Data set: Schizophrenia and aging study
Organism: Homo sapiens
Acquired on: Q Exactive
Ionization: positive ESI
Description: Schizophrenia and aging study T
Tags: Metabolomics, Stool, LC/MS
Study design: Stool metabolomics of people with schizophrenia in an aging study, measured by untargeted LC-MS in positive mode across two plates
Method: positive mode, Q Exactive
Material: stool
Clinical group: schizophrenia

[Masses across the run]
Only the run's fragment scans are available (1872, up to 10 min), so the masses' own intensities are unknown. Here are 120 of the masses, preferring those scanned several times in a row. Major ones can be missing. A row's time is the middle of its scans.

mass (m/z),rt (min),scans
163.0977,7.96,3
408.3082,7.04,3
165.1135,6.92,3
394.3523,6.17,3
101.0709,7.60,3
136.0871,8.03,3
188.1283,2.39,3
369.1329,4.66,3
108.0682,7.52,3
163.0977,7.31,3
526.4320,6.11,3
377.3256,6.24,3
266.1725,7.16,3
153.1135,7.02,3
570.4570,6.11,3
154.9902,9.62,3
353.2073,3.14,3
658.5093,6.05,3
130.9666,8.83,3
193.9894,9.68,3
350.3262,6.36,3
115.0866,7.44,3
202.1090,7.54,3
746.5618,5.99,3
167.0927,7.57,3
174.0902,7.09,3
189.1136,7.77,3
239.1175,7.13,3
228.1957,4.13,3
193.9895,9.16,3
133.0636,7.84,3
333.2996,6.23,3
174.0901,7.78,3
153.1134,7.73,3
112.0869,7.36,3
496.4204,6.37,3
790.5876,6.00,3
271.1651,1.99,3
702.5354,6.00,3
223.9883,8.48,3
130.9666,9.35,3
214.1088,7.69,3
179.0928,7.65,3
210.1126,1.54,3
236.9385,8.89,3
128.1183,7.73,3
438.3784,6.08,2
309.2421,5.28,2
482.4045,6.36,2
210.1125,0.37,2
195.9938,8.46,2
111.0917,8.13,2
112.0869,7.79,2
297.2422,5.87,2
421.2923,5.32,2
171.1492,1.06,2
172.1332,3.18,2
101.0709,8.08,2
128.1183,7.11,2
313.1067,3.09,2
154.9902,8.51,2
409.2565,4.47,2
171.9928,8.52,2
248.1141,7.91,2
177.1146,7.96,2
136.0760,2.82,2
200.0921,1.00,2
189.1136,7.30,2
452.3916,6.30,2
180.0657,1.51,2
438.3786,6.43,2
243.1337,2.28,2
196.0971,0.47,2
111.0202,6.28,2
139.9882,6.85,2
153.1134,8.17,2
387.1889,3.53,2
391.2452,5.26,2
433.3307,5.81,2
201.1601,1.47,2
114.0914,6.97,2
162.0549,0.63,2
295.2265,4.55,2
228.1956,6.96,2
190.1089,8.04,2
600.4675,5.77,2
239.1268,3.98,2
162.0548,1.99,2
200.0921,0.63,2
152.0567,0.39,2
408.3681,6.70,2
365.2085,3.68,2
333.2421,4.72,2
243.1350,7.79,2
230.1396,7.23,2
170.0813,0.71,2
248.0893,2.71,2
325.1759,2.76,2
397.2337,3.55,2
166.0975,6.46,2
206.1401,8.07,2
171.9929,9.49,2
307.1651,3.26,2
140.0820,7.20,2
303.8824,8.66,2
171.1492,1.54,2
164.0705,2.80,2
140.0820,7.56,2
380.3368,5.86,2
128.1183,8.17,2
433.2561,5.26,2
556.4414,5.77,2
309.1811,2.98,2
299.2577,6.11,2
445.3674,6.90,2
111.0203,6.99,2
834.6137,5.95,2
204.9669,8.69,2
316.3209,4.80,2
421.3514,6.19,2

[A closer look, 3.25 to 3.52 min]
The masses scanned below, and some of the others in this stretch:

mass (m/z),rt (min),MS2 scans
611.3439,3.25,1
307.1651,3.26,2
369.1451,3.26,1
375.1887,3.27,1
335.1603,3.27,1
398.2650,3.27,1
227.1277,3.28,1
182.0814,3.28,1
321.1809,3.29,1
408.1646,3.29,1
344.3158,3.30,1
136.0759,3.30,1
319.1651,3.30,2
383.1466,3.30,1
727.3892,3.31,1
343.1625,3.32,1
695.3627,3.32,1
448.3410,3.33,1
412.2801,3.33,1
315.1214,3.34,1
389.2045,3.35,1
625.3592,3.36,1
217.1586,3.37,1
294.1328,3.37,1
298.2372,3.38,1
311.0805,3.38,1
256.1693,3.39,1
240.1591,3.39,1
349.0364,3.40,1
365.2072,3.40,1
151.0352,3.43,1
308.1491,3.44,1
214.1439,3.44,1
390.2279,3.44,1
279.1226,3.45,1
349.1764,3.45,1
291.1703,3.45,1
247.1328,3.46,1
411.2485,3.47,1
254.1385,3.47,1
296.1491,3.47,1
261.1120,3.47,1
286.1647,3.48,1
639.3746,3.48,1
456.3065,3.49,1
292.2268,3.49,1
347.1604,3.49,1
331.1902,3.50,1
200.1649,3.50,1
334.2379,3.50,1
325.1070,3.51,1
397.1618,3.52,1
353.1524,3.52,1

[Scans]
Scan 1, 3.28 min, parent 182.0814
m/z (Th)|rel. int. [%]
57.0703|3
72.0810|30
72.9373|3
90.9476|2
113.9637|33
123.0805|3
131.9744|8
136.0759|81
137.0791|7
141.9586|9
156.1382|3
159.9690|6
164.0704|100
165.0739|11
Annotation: Likely formula C9H11NO3 ([M+H]+, ion C9H12NO3+). Confidence 0.89.
Fragment ions:
- m/z 164.0704 C9H10NO2+ (loss of H2O)
- m/z 136.0759 C8H10NO+ (loss of CH2O2)

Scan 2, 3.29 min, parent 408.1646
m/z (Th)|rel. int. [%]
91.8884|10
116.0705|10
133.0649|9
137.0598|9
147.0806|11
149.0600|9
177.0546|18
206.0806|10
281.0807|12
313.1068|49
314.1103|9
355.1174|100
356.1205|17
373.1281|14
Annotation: Ion formula probably C20H26NO8+. Confidence 0.83.
Fragment ions:
- m/z 373.1281 C20H21O7+ (loss of H2O + NH3)
- m/z 355.1174 C20H19O6+ (loss of 2 H2O + NH3)
- m/z 313.1068 C18H17O5+
- m/z 281.0807 C17H13O4+
- m/z 206.0806 C11H12NO3+
- m/z 177.0546 C10H9O3+
- m/z 149.0600 C9H9O2+
- m/z 147.0806 C10H11O+
- m/z 137.0598 C8H9O2+
- m/z 133.0649 C9H9O+

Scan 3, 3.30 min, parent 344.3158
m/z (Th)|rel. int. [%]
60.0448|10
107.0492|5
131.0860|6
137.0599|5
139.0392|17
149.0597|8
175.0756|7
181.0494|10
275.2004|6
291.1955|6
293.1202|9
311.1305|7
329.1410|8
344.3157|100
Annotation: Ion formula probably C20H42NO3+.

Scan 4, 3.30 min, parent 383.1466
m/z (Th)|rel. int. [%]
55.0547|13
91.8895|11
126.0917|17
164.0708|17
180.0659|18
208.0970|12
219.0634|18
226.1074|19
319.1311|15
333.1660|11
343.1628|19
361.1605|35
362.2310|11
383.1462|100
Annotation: Losses from the precursor: CH2O2 + H2O to 319.1311. Fragments with one fitting formula: 126.0917 C7H12NO+.

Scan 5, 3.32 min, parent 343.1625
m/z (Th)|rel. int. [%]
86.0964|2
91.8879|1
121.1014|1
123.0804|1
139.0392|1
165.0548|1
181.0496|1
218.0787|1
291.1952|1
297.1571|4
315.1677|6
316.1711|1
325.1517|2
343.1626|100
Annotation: Ion formula probably C17H24N2NaO4+. Confidence 0.61.
Fragment ions:
- m/z 343.1626 C17H24N2NaO4+ precursor
- m/z 325.1517 C17H22N2NaO3+ (loss of H2O)
- m/z 315.1677 C16H24N2NaO3+ (loss of CO)
- m/z 297.1571 C16H22N2NaO2+ (loss of CH2O2)
- m/z 218.0787 C10H13NNaO3+
- m/z 181.0496 C9H9O4+
- m/z 165.0548 C9H9O3+
- m/z 139.0392 C7H7O3+
- m/z 123.0804 C8H11O+
- m/z 121.1014 C9H13+
- m/z 86.0964 C5H12N+

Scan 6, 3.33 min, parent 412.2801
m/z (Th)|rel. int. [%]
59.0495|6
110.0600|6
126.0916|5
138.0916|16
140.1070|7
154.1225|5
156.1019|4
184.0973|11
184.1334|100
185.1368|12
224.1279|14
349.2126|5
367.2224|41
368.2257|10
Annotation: Likely formula C21H34N2O5 ([M+NH4]+, ion C21H38N3O5+). Confidence 0.80.
Fragment ions:
- m/z 367.2224 C19H31N2O5+ (loss of C2H7N)
- m/z 349.2126 C19H29N2O4+
- m/z 224.1279 C12H18NO3+
- m/z 184.1334 C10H18NO2+
- m/z 184.0973 C9H14NO3+
- m/z 154.1225 C9H16NO+
- m/z 140.1070 C8H14NO+
- m/z 138.0916 C8H12NO+
- m/z 126.0916 C7H12NO+
- m/z 110.0600 C6H8NO+
- m/z 59.0495 C3H7O+

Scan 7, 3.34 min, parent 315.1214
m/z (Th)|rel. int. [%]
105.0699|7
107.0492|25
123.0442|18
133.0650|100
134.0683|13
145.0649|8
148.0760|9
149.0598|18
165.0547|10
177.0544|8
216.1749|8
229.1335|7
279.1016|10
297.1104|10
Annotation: Likely formula C18H18O5 ([M+H]+, ion C18H19O5+). Confidence 0.93. Class: Furanoid lignans.
Fragment ions:
- m/z 279.1016 C18H15O3+ (loss of 2 H2O)
- m/z 177.0544 C10H9O3+
- m/z 165.0547 C9H9O3+
- m/z 149.0598 C9H9O2+
- m/z 145.0649 C10H9O+
- m/z 133.0650 C9H9O+
- m/z 123.0442 C7H7O2+
- m/z 107.0492 C7H7O+
- m/z 105.0699 C8H9+
Ranked candidates for C18H18O5 [M+H]+:
- 26% 5-Hydroxyenterolactone, O=C1OCC(Cc2cccc(O)c2)C1Cc1cc(O)cc(O)c1
- 10% 4'-Hydroxyenterolactone, O=C1OCC(Cc2ccc(O)c(O)c2)C1Cc1cccc(O)c1
- 8% 4-Hydroxyenterolactone, O=C1OCC(Cc2cccc(O)c2)C1Cc1ccc(O)c(O)c1
- 4% 6'-Hydroxyenterolactone, O=C1OCC(Cc2cc(O)ccc2O)C1Cc1cccc(O)c1
- 4% 6-Hydroxyenterolactone, O=C1OCC(Cc2cccc(O)c2)C1Cc1cc(O)ccc1O
- 48% other

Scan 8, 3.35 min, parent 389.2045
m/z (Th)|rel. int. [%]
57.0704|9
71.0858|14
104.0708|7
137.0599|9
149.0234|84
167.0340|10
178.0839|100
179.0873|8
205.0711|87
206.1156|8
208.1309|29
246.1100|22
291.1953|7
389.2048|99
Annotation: Ion formula probably C19H30N2NaO5+. Confidence 0.51.
Fragment ions:
- m/z 389.2048 C19H30N2NaO5+ precursor
- m/z 291.1953 C18H27O3+ (loss of CH3N2NaO2)
- m/z 246.1100 C12H17NNaO3+
- m/z 208.1309 C10H19NNaO2+
- m/z 206.1156 C10H17NNaO2+
- m/z 205.0711 C9H12NNaO3+•
- m/z 178.0839 C8H13NNaO2+
- m/z 167.0340 C8H7O4+
- m/z 149.0234 C8H5O3+
- m/z 137.0599 C8H9O2+
- m/z 104.0708 C4H10NO2+
- m/z 71.0858 C5H11+
- m/z 57.0704 C4H9+

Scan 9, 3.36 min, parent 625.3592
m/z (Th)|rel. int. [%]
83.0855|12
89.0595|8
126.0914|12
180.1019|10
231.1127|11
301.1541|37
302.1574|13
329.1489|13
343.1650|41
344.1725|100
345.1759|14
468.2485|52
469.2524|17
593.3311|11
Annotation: Likely formula C34H48N4O7 ([M+H]+, ion C34H49N4O7+). Confidence 0.95. Class: Tetrapyrroles and derivatives.
Fragment ions:
- m/z 468.2485 C26H34N3O5+
- m/z 344.1725 C19H24N2O4+•
- m/z 343.1650 C19H23N2O4+
- m/z 329.1489 C18H21N2O4+
- m/z 301.1541 C17H21N2O3+
- m/z 231.1127 C13H15N2O2+
- m/z 180.1019 C10H14NO2+
- m/z 126.0914 C7H12NO+
- m/z 83.0855 C6H11+

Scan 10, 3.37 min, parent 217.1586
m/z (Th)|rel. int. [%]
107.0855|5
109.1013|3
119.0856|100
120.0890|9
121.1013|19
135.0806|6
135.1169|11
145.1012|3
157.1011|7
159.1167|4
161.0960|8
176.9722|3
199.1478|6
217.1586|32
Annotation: Ion formula C15H21O+; adduct and structure open. Confidence 1.00. Class: Prenol lipids.
Fragment ions:
- m/z 217.1586 C15H21O+ precursor
- m/z 199.1478 C15H19+ (loss of H2O)
- m/z 161.0960 C11H13O+ (loss of C4H8)
- m/z 157.1011 C12H13+ (loss of C3H8O)
- m/z 135.1169 C10H15+ (loss of C5H6O)
- m/z 135.0806 C9H11O+ (loss of C6H10)
- m/z 121.1013 C9H13+ (loss of C6H8O)
- m/z 119.0856 C9H11+ (loss of C6H10O)
- m/z 107.0855 C8H11+

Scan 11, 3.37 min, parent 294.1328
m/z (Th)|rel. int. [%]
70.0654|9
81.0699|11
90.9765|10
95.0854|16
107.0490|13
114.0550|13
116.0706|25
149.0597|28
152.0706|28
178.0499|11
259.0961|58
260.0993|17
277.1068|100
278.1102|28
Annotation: Ion formula probably C15H20NO5+. Confidence 0.71.
Fragment ions:
- m/z 277.1068 C15H17O5+ (loss of NH3)
- m/z 259.0961 C15H15O4+ (loss of H2O + NH3)
- m/z 178.0499 C9H8NO3+
- m/z 152.0706 C8H10NO2+
- m/z 149.0597 C9H9O2+
- m/z 116.0706 C5H10NO2+
- m/z 114.0550 C5H8NO2+
- m/z 107.0490 C7H7O+
- m/z 95.0854 C7H11+
- m/z 81.0699 C6H9+
- m/z 70.0654 C4H8N+

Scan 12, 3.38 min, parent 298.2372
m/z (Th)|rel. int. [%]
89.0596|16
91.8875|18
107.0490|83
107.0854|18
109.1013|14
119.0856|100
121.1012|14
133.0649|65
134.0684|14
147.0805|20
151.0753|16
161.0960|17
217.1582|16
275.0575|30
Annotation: Ion formula probably C17H32NO3+. Confidence 0.81.
Fragment ions:
- m/z 217.1582 C15H21O+
- m/z 161.0960 C11H13O+
- m/z 151.0753 C9H11O2+
- m/z 147.0805 C10H11O+
- m/z 133.0649 C9H9O+
- m/z 121.1012 C9H13+
- m/z 119.0856 C9H11+
- m/z 109.1013 C8H13+
- m/z 107.0854 C8H11+
- m/z 107.0490 C7H7O+

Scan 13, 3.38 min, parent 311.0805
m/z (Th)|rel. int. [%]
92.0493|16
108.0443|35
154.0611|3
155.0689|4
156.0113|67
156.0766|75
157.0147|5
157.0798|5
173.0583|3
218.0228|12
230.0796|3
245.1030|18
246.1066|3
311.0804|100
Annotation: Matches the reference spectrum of Sulfadimethoxine. Formula C12H14N4O4S, ion [M+H]+, structure COc1cc(NS(=O)(=O)c2ccc(N)cc2)nc(OC)n1. Alternative with the same formula: Sulfadoxine (COc1ncnc(NS(=O)(=O)c2ccc(N)cc2)c1OC). Class: Benzene and substituted derivatives.
Fragment ions:
- m/z 311.0804 C12H15N4O4S+ precursor
- m/z 245.1030 C12H13N4O2+ (loss of H2O2S)
- m/z 218.0228 C6H8N3O4S+ (loss of C6H7N)
- m/z 156.0766 C6H10N3O2+
- m/z 156.0113 C6H6NO2S+
- m/z 154.0611 C6H8N3O2+
- m/z 108.0443 C6H6NO+
- m/z 92.0493 C6H6N+

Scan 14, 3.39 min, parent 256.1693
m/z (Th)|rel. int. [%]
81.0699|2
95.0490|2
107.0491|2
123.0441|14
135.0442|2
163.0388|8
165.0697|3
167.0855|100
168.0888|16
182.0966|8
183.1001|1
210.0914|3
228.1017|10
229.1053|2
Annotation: Ion formula C17H22NO+; adduct and structure open. Confidence 0.99. Class: Benzene and substituted derivatives.
Fragment ions:
- m/z 182.0966 C13H12N+ (loss of C4H10O)
- m/z 167.0855 C13H11+ (loss of C4H11NO)

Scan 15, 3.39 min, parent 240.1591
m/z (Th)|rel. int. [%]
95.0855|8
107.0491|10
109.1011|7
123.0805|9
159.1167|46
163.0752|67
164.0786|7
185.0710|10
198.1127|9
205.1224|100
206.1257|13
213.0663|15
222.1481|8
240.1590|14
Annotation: [M+NH4]+ of C13H18O3, probably 2-Hydroxyibuprofen, CC(C(=O)O)c1ccc(CC(C)(C)O)cc1. Confidence 0.78. Class: Phenylpropanoic acids.
Fragment ions:
- m/z 240.1590 C13H22NO3+ precursor
- m/z 222.1481 C13H20NO2+ (loss of H2O)
- m/z 205.1224 C13H17O2+ (loss of H2O + NH3)
- m/z 198.1127 C10H16NO3+ (loss of C3H6)
- m/z 163.0752 C10H11O2+
- m/z 159.1167 C12H15+
- m/z 123.0805 C8H11O+
- m/z 109.1011 C8H13+
- m/z 107.0491 C7H7O+
- m/z 95.0855 C7H11+
Ranked candidates for C13H18O3 [M+NH4]+:
- 78% 2-Hydroxyibuprofen, CC(C(=O)O)c1ccc(CC(C)(C)O)cc1
- 22% other

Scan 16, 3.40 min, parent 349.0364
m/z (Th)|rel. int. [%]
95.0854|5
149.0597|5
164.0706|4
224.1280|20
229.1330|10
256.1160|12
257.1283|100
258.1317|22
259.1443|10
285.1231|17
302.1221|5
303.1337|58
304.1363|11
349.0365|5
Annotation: Comes out with scan 13, and the two masses fit one molecule, C12H14N4O4S, as [M+H]+ there and [M+K]+ here. The ion is then C12H14KN4O4S+.

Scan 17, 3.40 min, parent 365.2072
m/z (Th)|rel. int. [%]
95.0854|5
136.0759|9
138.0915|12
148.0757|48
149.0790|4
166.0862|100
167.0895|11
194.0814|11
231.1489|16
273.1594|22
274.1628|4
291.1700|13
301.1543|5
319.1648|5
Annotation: Ion formula probably C19H29N2O5+. Confidence 0.75.
Fragment ions:
- m/z 319.1648 C17H23N2O4+ (loss of C2H6O)
- m/z 301.1543 C17H21N2O3+
- m/z 291.1700 C16H23N2O3+ (loss of C3H6O2)
- m/z 273.1594 C16H21N2O2+ (loss of C3H8O3)
- m/z 231.1489 C14H19N2O+
- m/z 194.0814 C10H12NO3+
- m/z 166.0862 C9H12NO2+
- m/z 148.0757 C9H10NO+
- m/z 138.0915 C8H12NO+
- m/z 136.0759 C8H10NO+
- m/z 95.0854 C7H11+

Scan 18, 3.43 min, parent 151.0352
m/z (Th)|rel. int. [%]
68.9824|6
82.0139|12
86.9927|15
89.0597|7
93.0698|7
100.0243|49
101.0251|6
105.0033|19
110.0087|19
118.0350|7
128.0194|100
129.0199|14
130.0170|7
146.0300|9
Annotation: Reads as magnesium adduct ion (MgC5H7N2O2+). Confidence 0.79.

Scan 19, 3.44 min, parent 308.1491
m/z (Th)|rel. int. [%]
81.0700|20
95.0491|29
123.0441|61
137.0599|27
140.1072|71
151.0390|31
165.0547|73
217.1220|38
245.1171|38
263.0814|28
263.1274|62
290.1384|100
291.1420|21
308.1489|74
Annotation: Ion formula C16H22NO5+; adduct and structure open. Confidence 0.98.
Fragment ions:
- m/z 308.1489 C16H22NO5+ precursor
- m/z 290.1384 C16H20NO4+ (loss of H2O)
- m/z 263.1274 C15H19O4+ (loss of CH3NO)
- m/z 245.1171 C15H17O3+ (loss of CH5NO2)
- m/z 217.1220 C14H17O2+ (loss of C2H5NO3)
- m/z 165.0547 C9H9O3+
- m/z 151.0390 C8H7O3+
- m/z 140.1072 C8H14NO+
- m/z 137.0599 C8H9O2+
- m/z 123.0441 C7H7O2+
- m/z 95.0491 C6H7O+
- m/z 81.0700 C6H9+

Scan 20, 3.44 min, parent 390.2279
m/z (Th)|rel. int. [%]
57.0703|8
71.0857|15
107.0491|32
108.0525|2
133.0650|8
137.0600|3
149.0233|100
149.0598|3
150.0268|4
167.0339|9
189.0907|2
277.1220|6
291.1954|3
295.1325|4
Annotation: Ion formula probably C22H32NO5+. Confidence 0.72.
Fragment ions:
- m/z 277.1220 C19H17O2+
- m/z 167.0339 C8H7O4+
- m/z 149.0233 C8H5O3+
- m/z 133.0650 C9H9O+
- m/z 107.0491 C7H7O+
- m/z 71.0857 C5H11+
- m/z 57.0703 C4H9+

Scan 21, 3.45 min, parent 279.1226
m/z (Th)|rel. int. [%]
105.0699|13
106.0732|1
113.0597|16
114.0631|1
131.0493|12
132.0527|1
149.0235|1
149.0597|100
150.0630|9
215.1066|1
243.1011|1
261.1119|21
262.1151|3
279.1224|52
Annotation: Ion formula C15H19O5+; adduct and structure open. Confidence 1.00.
Fragment ions:
- m/z 279.1224 C15H19O5+ precursor
- m/z 261.1119 C15H17O4+ (loss of H2O)
- m/z 149.0597 C9H9O2+
- m/z 131.0493 C9H7O+
- m/z 113.0597 C6H9O2+
- m/z 105.0699 C8H9+

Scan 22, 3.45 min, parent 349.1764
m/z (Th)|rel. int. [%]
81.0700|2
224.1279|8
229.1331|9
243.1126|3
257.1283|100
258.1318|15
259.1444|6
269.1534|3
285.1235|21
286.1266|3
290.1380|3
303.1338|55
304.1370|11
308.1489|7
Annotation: Likely formula C18H24N2O5 ([M+H]+, ion C18H25N2O5+). Confidence 0.71.
Fragment ions:
- m/z 308.1489 C16H22NO5+ (loss of C2H3N)
- m/z 303.1338 C16H19N2O4+ (loss of C2H6O)
- m/z 285.1235 C16H17N2O3+
- m/z 259.1444 C15H19N2O2+ (loss of C3H6O3)
- m/z 257.1283 C15H17N2O2+ (loss of C3H8O3)
- m/z 229.1331 C14H17N2O+
- m/z 224.1279 C12H18NO3+

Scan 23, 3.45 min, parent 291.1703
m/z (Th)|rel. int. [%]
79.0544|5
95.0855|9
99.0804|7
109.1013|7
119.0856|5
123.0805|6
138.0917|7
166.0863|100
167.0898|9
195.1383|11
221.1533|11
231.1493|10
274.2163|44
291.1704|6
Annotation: Losses from the precursor: C2H4O2 to 231.1493. Fragments with one fitting formula: 166.0863 C9H12NO2+, 138.0917 C8H12NO+, 123.0805 C8H11O+, 109.1013 C8H13+, 99.0804 C6H11O+, 95.0855 C7H11+.

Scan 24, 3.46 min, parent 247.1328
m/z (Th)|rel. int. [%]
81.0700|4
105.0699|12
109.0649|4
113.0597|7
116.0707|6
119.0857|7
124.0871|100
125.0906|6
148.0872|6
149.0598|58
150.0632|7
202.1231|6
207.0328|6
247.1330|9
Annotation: Ion formula probably C15H19O3+.

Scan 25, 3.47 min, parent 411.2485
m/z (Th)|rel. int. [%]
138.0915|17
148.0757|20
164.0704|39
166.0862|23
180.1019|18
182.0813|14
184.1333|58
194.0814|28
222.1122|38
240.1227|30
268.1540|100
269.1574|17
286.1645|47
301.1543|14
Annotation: Ion formula probably C21H35N2O6+. Confidence 0.59.
Fragment ions:
- m/z 286.1645 C14H24NO5+
- m/z 268.1540 C14H22NO4+
- m/z 240.1227 C12H18NO4+
- m/z 222.1122 C12H16NO3+
- m/z 194.0814 C10H12NO3+
- m/z 184.1333 C10H18NO2+
- m/z 182.0813 C9H12NO3+
- m/z 180.1019 C10H14NO2+
- m/z 166.0862 C9H12NO2+
- m/z 164.0704 C9H10NO2+
- m/z 148.0757 C9H10NO+
- m/z 138.0915 C8H12NO+

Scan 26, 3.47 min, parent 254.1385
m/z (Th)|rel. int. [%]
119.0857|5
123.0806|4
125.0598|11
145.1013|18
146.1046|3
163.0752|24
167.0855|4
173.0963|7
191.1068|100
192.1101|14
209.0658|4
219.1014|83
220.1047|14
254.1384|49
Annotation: [M+NH4]+ of C13H16O4, probably Ibuprofen carboxy acid, CC(Cc1ccc(C(C)C(=O)O)cc1)C(=O)O. Confidence 0.90. Class: Phenylpropanoic acids.
Fragment ions:
- m/z 254.1384 C13H20NO4+ precursor
- m/z 219.1014 C13H15O3+ (loss of H2O + NH3)
- m/z 191.1068 C12H15O2+ (loss of CH5NO2)
- m/z 173.0963 C12H13O+
- m/z 163.0752 C10H11O2+ (loss of C3H9NO2)
- m/z 145.1013 C11H13+
- m/z 125.0598 C7H9O2+
- m/z 119.0857 C9H11+
Ranked candidates for C13H16O4 [M+NH4]+:
- 90% Ibuprofen carboxy acid, CC(Cc1ccc(C(C)C(=O)O)cc1)C(=O)O
- 10% other

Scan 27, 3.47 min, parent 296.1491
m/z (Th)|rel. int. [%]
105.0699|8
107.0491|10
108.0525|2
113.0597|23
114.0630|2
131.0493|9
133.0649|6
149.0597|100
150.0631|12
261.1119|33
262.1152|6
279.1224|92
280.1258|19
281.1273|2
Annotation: Likely formula C15H18O5 ([M+NH4]+, ion C15H22NO5+). Confidence 0.99.
Fragment ions:
- m/z 279.1224 C15H19O5+ (loss of NH3)
- m/z 261.1119 C15H17O4+ (loss of H2O + NH3)
- m/z 149.0597 C9H9O2+
- m/z 133.0649 C9H9O+
- m/z 131.0493 C9H7O+
- m/z 113.0597 C6H9O2+
- m/z 107.0491 C7H7O+
- m/z 105.0699 C8H9+
Ranked candidates for C15H18O5 [M+NH4]+:
- 12% CC(CC(=O)CC(C)c1ccc(C(=O)O)cc1)C(=O)O (in silico)
- 88% other

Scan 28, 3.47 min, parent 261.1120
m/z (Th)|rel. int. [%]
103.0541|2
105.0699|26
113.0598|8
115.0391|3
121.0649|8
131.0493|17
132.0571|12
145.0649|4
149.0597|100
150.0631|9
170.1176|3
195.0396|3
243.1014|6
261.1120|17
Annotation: Comes out with scan 27, and the two masses fit one molecule, C15H18O5, as [M+NH4]+ there and [M+H-H2O]+ here. That would make the ion C15H17O4+.
Fragment ions:
- m/z 261.1120 C15H17O4+ precursor
- m/z 243.1014 C15H15O3+ (loss of H2O)
- m/z 149.0597 C9H9O2+
- m/z 132.0571 C9H8O+•
- m/z 131.0493 C9H7O+
- m/z 121.0649 C8H9O+
- m/z 113.0598 C6H9O2+
- m/z 105.0699 C8H9+

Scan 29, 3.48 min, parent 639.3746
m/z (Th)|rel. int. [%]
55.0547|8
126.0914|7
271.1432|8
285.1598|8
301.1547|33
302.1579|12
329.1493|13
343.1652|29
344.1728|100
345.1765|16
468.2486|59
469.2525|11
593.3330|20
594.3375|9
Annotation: Ion formula probably C35H51N4O7+. Confidence 0.77. Class: Tetrapyrroles and derivatives.
Fragment ions:
- m/z 593.3330 C33H45N4O6+ (loss of C2H6O)
- m/z 468.2486 C26H34N3O5+
- m/z 344.1728 C19H24N2O4+•
- m/z 343.1652 C19H23N2O4+
- m/z 329.1493 C18H21N2O4+
- m/z 301.1547 C17H21N2O3+
- m/z 285.1598 C17H21N2O2+
- m/z 271.1432 C16H19N2O2+
- m/z 126.0914 C7H12NO+
- m/z 55.0547 C4H7+

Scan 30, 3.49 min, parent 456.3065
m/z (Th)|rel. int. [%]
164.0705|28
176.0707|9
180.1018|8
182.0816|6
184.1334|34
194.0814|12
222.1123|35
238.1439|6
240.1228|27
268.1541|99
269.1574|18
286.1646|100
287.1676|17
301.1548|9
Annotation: Ion formula probably C23H42N3O6+. The call may need more than this one scan. Confidence 0.55.
Fragment ions:
- m/z 286.1646 C14H24NO5+
- m/z 268.1541 C14H22NO4+
- m/z 240.1228 C12H18NO4+
- m/z 238.1439 C13H20NO3+
- m/z 222.1123 C12H16NO3+
- m/z 194.0814 C10H12NO3+
- m/z 184.1334 C10H18NO2+
- m/z 182.0816 C9H12NO3+
- m/z 180.1018 C10H14NO2+
- m/z 176.0707 C10H10NO2+
- m/z 164.0705 C9H10NO2+

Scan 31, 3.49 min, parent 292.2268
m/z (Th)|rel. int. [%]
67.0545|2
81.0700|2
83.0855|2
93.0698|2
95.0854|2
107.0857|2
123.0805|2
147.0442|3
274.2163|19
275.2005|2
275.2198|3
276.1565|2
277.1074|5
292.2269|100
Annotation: Ion formula C18H30NO2+; adduct and structure open. Confidence 0.98.
Fragment ions:
- m/z 292.2269 C18H30NO2+ precursor
- m/z 275.2005 C18H27O2+ (loss of NH3)
- m/z 274.2163 C18H28NO+ (loss of H2O)
- m/z 147.0442 C9H7O2+
- m/z 123.0805 C8H11O+
- m/z 107.0857 C8H11+
- m/z 95.0854 C7H11+
- m/z 93.0698 C7H9+
- m/z 83.0855 C6H11+
- m/z 81.0700 C6H9+
- m/z 67.0545 C5H7+

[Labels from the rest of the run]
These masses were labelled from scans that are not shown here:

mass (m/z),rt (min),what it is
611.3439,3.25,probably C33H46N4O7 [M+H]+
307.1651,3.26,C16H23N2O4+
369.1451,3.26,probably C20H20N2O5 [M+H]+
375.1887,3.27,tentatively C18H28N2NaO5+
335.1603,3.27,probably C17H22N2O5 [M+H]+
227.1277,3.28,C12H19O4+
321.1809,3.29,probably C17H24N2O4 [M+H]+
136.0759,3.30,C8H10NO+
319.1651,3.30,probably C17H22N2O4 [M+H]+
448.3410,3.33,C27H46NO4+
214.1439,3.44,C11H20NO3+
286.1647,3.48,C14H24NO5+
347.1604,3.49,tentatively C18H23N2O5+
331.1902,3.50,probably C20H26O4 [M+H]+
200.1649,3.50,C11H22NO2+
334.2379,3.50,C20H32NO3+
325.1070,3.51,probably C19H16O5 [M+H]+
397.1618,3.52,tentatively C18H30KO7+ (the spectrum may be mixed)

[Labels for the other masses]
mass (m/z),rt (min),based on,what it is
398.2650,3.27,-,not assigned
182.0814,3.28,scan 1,probably C9H11NO3 [M+H]+
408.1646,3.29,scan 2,tentatively C20H26NO8+
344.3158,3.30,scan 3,tentatively C20H42NO3+
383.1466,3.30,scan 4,not assigned
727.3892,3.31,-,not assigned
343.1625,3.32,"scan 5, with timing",probably [M+Na]+ of the molecule that gives 321.1809 (C17H24N2O4)
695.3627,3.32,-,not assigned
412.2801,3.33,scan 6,probably C21H34N2O5 [M+NH4]+
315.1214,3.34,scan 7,probably C18H18O5 [M+H]+
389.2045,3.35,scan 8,tentatively C19H30N2NaO5+
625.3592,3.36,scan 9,probably C34H48N4O7 [M+H]+
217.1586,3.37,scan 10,C15H21O+
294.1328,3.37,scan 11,tentatively C15H20NO5+
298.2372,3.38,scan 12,tentatively C17H32NO3+
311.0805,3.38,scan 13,"putatively Sulfadimethoxine or an isomer, C12H14N4O4S [M+H]+, often an added standard"
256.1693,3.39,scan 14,C17H22NO+
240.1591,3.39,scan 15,"likely 2-Hydroxyibuprofen, C13H18O3 [M+NH4]+"
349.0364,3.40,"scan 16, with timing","probably [M+K]+ of the molecule that gives 311.0805 (putatively Sulfadimethoxine or an isomer), often an added standard"
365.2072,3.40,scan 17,tentatively C19H29N2O5+
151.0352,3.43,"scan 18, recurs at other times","probably a magnesium adduct ion (perhaps background, or a peak's tail)"
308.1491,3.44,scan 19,C16H22NO5+
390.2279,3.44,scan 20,tentatively C22H32NO5+
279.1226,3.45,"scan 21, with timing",probably [M+H]+ of the molecule that gives 296.1491 (C15H18O5)
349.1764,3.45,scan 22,probably C18H24N2O5 [M+H]+
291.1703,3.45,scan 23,not assigned
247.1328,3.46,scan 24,tentatively C15H19O3+
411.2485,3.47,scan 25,tentatively C21H35N2O6+
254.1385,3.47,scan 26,"likely Ibuprofen carboxy acid, C13H16O4 [M+NH4]+"
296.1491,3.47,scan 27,probably C15H18O5 [M+NH4]+
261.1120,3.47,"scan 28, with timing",probably [M+H-H2O]+ of the molecule that gives 296.1491 (C15H18O5)
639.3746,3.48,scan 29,tentatively C35H51N4O7+
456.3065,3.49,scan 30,tentatively C23H42N3O6+
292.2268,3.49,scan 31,C18H30NO2+
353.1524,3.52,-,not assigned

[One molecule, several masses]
- At 3.29 min, 2 masses probably come from one molecule, C17H24N2O4: 321.1809 [M+H]+ and 343.1625 [M+Na]+.
- At 3.38 min, 2 masses probably come from one molecule, putatively Sulfadimethoxine or an isomer (C12H14N4O4S), often an added standard: 311.0805 [M+H]+ and 349.0364 [M+K]+.
- At 3.47 min, 3 masses probably come from one molecule, C15H18O5: 296.1491 [M+NH4]+, 279.1226 [M+H]+ and 261.1120 [M+H-H2O]+.